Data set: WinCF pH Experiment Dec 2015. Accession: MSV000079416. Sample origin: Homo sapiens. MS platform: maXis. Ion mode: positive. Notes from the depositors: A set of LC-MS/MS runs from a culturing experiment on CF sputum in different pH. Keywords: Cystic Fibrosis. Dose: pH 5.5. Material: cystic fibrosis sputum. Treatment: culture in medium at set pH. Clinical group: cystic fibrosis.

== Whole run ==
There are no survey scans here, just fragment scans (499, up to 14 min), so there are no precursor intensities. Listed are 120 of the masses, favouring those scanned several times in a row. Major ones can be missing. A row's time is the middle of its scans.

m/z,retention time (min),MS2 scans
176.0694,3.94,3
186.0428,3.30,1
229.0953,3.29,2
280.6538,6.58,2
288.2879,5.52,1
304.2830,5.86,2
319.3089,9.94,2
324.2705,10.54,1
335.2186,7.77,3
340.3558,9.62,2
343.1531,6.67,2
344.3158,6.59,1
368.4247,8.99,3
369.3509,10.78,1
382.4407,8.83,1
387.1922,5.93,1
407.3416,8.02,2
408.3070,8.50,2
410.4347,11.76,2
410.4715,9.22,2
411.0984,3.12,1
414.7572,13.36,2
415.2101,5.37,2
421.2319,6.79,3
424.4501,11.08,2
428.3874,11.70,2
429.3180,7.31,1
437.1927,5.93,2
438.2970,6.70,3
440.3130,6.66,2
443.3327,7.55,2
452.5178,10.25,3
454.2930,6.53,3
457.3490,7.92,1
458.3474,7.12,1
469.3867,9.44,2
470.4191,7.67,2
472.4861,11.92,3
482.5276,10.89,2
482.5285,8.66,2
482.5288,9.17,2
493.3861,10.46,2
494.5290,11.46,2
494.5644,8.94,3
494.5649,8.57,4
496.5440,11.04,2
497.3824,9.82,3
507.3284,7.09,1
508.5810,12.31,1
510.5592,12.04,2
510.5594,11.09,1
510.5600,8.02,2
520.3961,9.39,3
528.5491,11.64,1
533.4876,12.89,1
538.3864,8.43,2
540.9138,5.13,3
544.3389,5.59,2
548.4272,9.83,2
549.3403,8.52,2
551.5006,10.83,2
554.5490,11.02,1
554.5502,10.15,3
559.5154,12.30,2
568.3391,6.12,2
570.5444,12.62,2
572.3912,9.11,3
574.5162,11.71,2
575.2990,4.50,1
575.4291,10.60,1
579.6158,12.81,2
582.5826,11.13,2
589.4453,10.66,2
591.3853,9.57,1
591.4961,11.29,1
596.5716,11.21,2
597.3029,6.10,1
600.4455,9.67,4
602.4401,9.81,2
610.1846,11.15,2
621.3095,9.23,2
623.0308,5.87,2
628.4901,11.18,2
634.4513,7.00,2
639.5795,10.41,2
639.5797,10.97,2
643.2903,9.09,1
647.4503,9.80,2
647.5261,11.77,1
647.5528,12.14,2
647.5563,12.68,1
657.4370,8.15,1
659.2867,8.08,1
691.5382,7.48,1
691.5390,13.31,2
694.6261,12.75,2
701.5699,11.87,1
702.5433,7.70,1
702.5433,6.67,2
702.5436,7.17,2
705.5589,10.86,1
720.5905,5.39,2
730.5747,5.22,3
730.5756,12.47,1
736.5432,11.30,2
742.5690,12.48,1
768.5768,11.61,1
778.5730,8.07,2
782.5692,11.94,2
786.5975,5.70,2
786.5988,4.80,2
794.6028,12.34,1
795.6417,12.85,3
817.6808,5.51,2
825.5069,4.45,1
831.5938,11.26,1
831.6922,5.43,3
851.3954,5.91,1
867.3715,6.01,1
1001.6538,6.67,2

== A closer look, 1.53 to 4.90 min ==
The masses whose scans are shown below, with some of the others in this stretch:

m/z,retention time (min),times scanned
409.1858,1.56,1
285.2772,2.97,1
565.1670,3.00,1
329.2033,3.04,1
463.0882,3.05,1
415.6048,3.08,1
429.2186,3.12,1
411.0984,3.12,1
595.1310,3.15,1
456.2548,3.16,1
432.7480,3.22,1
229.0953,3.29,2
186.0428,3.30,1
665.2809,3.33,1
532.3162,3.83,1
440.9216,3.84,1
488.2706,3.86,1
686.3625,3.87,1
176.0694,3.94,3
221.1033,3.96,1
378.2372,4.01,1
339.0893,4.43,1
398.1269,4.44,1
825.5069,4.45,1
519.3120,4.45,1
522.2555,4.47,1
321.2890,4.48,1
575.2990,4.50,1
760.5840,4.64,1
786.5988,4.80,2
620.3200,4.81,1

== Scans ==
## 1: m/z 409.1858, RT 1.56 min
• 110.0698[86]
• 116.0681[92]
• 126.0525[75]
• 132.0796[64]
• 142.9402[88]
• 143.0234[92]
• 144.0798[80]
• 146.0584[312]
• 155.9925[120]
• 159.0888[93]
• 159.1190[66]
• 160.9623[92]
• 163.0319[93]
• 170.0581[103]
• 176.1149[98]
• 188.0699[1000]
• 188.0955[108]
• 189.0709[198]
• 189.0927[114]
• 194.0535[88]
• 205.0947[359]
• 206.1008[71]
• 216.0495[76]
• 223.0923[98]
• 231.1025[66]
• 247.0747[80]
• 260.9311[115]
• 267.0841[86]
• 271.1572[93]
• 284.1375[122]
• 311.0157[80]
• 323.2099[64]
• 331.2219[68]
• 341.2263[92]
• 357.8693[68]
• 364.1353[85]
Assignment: Ion C22H25N4O4+, likely [M+H]+ of C22H24N4O4; structure open. This scan alone may not settle the call. Confidence 0.87.
Peaks: 110.0698 C5H8N3+; 132.0796 C9H10N+; 144.0798 C10H10N+; 170.0581 C9H6N4+•; 188.0699 C11H10NO2+; 247.0747 C17H11O2+; 284.1375 C16H18N3O2+

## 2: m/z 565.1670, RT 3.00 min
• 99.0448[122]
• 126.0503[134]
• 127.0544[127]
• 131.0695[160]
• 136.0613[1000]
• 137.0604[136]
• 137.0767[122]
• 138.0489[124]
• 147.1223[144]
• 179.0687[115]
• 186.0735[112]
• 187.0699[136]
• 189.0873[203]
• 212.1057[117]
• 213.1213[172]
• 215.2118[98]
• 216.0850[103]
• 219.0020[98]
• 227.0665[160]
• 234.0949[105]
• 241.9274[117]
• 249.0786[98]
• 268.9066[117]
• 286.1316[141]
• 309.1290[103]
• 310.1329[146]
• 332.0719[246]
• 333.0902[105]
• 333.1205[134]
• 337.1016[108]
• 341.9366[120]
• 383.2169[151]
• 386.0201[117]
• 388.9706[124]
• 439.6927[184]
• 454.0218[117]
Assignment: Best ion formula, uncertain: C20H26N10O8P+. This scan alone may not settle the call. Confidence 0.54.
Peaks: 99.0448 C5H7O2+; 127.0544 C10H7+; 131.0695 C6H11O3+; 136.0613 C5H6N5+; 383.2169 C18H25N9O+•
Chance of each structure for C20H25N10O8P [M+H]+: dApdA, Nc1ncnc2c1ncn2C1CC(O)C(COP(=O)(O)OC2CC(n3cnc4c(N)ncnc43)OC2CO)O1: 9%; Nc1ncnc2c1ncn2C1CC(O)C(COP(=O)(O)OCC2OC(n3cnc4c(N)ncnc43)CC2O)O1: 6%; Nc1ncnc2c1ncn2C1CC(O)C(COP(=O)(O)OC2CC(CO)OC2n2cnc3c(N)ncnc32)O1: 5%; Cc1cn(C2CC(N=[N+]=[N-])C(COP(=O)(O)OCC3CCC(n4cnc5c(N)ncnc54)O3)O2)c(=O)[nH]c1=O: 3%; none of these: 77%

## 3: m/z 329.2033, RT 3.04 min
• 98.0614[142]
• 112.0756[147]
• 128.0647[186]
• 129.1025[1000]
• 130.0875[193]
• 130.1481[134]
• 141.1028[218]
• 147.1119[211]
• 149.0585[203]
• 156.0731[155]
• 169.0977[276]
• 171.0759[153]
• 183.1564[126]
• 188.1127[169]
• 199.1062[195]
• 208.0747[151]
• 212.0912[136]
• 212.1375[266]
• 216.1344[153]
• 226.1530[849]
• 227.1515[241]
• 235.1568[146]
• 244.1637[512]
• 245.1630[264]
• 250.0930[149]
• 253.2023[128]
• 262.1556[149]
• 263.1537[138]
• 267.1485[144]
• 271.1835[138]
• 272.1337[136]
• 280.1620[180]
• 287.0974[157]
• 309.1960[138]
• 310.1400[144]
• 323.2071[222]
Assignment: Small ions: 147.1119 C6H15N2O2+, 141.1028 C7H13N2O+, 129.1025 C6H13N2O+. Formula: undetermined. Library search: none.

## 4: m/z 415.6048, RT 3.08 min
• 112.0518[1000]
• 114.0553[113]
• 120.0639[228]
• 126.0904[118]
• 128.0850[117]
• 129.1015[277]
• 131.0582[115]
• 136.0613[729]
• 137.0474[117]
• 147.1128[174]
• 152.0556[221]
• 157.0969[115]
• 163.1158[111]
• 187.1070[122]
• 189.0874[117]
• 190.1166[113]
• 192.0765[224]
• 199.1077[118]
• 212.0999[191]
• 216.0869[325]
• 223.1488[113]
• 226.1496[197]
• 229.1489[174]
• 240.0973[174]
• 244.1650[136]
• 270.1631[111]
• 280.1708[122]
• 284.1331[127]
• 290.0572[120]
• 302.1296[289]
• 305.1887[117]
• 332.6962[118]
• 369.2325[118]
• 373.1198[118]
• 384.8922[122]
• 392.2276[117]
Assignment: Small ions: 120.0639 C4H10NO3+, 114.0553 C5H8NO2+. Formula: undetermined. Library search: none.

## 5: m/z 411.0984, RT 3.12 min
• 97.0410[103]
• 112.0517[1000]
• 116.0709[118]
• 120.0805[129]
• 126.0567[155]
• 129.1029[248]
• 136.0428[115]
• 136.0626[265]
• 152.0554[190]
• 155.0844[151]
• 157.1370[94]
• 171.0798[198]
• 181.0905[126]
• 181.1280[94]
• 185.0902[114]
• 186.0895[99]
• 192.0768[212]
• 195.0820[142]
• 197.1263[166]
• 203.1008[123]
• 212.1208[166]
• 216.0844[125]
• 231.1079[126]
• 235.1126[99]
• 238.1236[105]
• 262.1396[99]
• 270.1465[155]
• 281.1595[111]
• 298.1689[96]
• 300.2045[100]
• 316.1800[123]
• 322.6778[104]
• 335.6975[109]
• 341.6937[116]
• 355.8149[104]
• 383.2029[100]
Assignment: Small ions: 155.0844 C12H11+, 129.1029 C6H13N2O+, 120.0805 C8H10N+, 116.0709 C5H10NO2+. Formula: undetermined. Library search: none.

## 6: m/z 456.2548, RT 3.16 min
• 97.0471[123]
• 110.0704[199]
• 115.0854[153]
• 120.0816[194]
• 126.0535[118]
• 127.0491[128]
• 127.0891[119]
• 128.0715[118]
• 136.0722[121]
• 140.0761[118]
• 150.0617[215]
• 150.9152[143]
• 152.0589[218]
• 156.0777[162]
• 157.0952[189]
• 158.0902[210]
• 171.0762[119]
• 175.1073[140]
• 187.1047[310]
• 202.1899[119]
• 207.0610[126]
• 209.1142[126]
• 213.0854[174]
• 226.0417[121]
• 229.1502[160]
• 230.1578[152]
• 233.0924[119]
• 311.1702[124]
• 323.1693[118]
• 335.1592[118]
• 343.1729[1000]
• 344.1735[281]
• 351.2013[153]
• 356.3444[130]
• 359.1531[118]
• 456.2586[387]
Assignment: Small ions: 127.0491 C5H7N2O2+, 115.0854 C5H11N2O+, 110.0704 C5H8N3+. Possible markers: 110.0704 (histidine immonium). Formula: undetermined. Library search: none.

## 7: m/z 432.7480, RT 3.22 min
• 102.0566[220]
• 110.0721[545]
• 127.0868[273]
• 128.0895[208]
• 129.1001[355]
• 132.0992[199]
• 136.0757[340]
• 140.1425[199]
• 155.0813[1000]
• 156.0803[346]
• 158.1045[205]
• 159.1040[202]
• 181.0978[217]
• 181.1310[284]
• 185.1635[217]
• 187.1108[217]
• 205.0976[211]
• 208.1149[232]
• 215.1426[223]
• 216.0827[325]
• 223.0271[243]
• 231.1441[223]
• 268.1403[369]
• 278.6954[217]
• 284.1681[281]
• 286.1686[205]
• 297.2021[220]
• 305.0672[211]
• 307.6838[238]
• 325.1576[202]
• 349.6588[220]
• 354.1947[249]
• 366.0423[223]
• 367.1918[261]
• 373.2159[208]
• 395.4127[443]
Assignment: Small ions: 156.0803 C11H10N+, 140.1425 C9H18N+, 136.0757 C8H10NO+, 127.0868 C6H11N2O+. Possible markers: 136.0757 (tyrosine immonium). Formula: undetermined. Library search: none.

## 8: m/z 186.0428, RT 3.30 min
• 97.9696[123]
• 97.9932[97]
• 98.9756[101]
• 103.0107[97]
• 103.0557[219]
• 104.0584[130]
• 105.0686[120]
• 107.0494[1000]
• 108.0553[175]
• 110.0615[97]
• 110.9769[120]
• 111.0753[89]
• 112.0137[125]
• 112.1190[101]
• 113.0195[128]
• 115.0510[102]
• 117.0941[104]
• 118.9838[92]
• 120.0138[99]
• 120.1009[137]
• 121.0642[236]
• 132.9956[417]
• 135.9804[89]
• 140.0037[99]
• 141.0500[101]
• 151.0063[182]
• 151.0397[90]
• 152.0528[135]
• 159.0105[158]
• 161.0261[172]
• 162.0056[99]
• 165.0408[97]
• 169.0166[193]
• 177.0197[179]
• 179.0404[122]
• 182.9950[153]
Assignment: Neutral losses: NH3 to 169.0166, H2O + NH3 to 151.0063. Small ions: 107.0494 C7H7O+. Formula: undetermined. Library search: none.

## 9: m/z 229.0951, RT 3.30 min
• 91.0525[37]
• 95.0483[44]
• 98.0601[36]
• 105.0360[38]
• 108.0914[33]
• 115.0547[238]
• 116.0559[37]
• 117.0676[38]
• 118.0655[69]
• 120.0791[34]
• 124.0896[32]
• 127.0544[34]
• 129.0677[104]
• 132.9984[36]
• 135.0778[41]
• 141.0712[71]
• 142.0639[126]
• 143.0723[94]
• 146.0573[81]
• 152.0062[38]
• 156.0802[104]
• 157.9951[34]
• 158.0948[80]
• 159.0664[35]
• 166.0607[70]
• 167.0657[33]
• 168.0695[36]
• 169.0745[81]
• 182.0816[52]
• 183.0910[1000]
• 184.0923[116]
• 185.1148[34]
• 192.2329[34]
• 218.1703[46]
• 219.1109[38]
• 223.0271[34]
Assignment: Ion C13H13N2O2+, likely [M+H]+ of C13H12N2O2; structure open. Confidence 0.83.
Peaks: 95.0483 C6H7O+; 115.0547 C9H7+; 118.0655 C8H8N+; 142.0639 C10H8N+ (loss of C3H5NO2); 156.0802 C11H10N+ (loss of C2H3NO2); 158.0948 C11H12N+ (loss of C2HNO2); 169.0745 C11H9N2+ (loss of C2H4O2); 183.0910 C12H11N2+ (loss of CH2O2)

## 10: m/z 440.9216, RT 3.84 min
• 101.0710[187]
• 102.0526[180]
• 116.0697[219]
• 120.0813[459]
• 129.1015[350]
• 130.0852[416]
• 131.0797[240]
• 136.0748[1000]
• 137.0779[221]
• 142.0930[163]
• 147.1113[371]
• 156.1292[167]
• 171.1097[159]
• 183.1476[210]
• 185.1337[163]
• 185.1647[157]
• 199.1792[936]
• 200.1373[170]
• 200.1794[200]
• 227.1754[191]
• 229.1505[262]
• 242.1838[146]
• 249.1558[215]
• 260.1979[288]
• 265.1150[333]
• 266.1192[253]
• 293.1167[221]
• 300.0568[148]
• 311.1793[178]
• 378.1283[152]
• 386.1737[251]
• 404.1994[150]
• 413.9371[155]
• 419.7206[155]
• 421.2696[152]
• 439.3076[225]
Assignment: Small ions: 147.1113 C6H15N2O2+, 120.0813 C8H10N+, 116.0697 C5H10NO2+, 101.0710 C4H9N2O+. Possible markers: 120.0813 (phenylalanine immonium). Formula: undetermined. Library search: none.

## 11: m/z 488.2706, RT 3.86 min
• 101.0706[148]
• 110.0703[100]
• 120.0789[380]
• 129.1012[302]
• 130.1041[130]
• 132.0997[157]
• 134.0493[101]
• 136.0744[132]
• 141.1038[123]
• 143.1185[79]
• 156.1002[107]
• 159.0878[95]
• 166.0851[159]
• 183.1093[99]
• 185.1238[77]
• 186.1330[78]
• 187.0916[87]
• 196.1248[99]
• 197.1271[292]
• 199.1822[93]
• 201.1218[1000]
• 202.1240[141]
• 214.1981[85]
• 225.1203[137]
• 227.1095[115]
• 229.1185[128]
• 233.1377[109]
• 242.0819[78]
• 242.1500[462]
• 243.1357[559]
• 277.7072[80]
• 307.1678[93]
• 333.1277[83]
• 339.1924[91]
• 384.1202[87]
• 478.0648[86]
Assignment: Best ion formula, uncertain: C21H38N5O8+. This spectrum alone may not be enough to confirm it. Confidence 0.69.
Peaks: 101.0706 C4H9N2O+; 110.0703 C5H8N3+; 129.1012 C6H13N2O+; 136.0744 C8H10NO+; 143.1185 C7H15N2O+; 159.0878 C5H11N4O2+; 166.0851 C9H12NO2+; 183.1093 C4H15N4O4+; 186.1330 C7H16N5O+; 197.1271 C10H17N2O2+; 201.1218 C9H17N2O3+; 229.1185 C10H17N2O4+; 242.0819 C14H12NO3+; 242.1500 C11H20N3O3+; 333.1277 C13H21N2O8+

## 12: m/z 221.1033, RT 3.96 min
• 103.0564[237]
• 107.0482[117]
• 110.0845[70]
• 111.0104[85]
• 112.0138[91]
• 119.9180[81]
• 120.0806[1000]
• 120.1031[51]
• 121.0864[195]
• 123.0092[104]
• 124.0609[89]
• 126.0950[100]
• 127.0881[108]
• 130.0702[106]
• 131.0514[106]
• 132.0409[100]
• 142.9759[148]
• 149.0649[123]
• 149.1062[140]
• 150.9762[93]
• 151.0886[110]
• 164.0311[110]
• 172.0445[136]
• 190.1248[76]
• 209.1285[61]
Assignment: Small ions: 149.1062 C9H13N2+, 120.0806 C8H10N+. Possible markers: 120.0806 (phenylalanine immonium). Formula: undetermined. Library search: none.

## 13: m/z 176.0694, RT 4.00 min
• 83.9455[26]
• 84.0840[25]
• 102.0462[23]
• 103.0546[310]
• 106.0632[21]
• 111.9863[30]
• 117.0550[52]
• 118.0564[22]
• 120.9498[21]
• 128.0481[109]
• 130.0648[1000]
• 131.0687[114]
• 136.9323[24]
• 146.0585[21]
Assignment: Ion C10H10NO2+, likely [M+H]+ of C10H9NO2; structure open. This scan alone may not settle the call. Confidence 0.89.
Peaks: 103.0546 C8H7+ (loss of C2H3NO2); 128.0481 C9H6N+ (loss of CH4O2); 130.0648 C9H8N+ (loss of CH2O2)
Chance of each structure for C10H9NO2 [M+H]+: Indole-3-acetic acid, O=C(O)Cc1c[nH]c2ccccc12: 14%; none of these: 86%

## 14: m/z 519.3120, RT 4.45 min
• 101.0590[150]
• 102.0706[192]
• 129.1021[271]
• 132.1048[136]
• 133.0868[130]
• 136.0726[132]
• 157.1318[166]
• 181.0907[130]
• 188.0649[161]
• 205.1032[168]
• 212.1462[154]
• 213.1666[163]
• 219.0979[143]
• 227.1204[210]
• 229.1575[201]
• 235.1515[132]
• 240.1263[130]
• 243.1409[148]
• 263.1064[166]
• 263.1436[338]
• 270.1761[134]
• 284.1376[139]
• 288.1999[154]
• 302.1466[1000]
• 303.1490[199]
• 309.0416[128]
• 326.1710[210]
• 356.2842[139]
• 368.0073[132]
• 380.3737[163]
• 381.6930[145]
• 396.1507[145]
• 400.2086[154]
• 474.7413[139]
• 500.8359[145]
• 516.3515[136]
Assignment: Formula: undetermined. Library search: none.

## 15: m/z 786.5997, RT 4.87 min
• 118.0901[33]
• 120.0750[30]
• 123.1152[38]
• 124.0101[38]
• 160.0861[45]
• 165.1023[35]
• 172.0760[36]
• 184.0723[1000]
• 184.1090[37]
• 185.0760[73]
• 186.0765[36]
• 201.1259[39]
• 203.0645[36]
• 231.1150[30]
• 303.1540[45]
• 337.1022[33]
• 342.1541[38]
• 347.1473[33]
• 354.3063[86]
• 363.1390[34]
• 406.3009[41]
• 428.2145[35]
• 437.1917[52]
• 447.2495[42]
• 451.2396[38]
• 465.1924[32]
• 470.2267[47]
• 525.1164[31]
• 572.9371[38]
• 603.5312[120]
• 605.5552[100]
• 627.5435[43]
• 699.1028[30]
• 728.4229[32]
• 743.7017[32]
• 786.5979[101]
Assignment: PC 36:2, C44H84NO8P, [M+H]+; phosphatidylcholine by its class-specific fragments.
Peaks: 303.1540 C11H28O7P+; 447.2495 C22H40O7P+; 603.5312 C39H71O4+; 627.5435 C38H76O4P+; 786.5979 C44H85NO8P+ (precursor)

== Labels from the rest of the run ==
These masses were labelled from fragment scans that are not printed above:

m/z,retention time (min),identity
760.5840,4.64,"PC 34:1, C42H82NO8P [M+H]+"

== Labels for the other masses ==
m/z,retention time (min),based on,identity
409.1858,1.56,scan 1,probably C22H24N4O4 [M+H]+
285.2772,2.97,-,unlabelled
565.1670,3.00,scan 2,tentatively C20H26N10O8P+
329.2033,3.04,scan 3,unlabelled
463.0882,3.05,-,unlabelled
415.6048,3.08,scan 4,unlabelled
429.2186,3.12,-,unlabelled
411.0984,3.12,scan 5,unlabelled
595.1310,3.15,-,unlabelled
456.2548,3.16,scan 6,unlabelled
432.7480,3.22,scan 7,unlabelled
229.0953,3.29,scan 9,probably C13H12N2O2 [M+H]+
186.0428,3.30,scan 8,unlabelled
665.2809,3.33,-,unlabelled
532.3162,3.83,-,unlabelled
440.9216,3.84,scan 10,unlabelled
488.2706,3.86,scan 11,tentatively C21H38N5O8+
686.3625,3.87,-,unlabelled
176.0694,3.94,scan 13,probably C10H9NO2 [M+H]+
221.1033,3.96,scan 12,unlabelled
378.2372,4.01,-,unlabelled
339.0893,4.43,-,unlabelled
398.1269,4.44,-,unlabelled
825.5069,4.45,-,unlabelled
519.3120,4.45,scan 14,unlabelled
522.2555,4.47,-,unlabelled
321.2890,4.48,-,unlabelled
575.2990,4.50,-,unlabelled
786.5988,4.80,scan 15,"PC 36:2, C44H84NO8P [M+H]+"
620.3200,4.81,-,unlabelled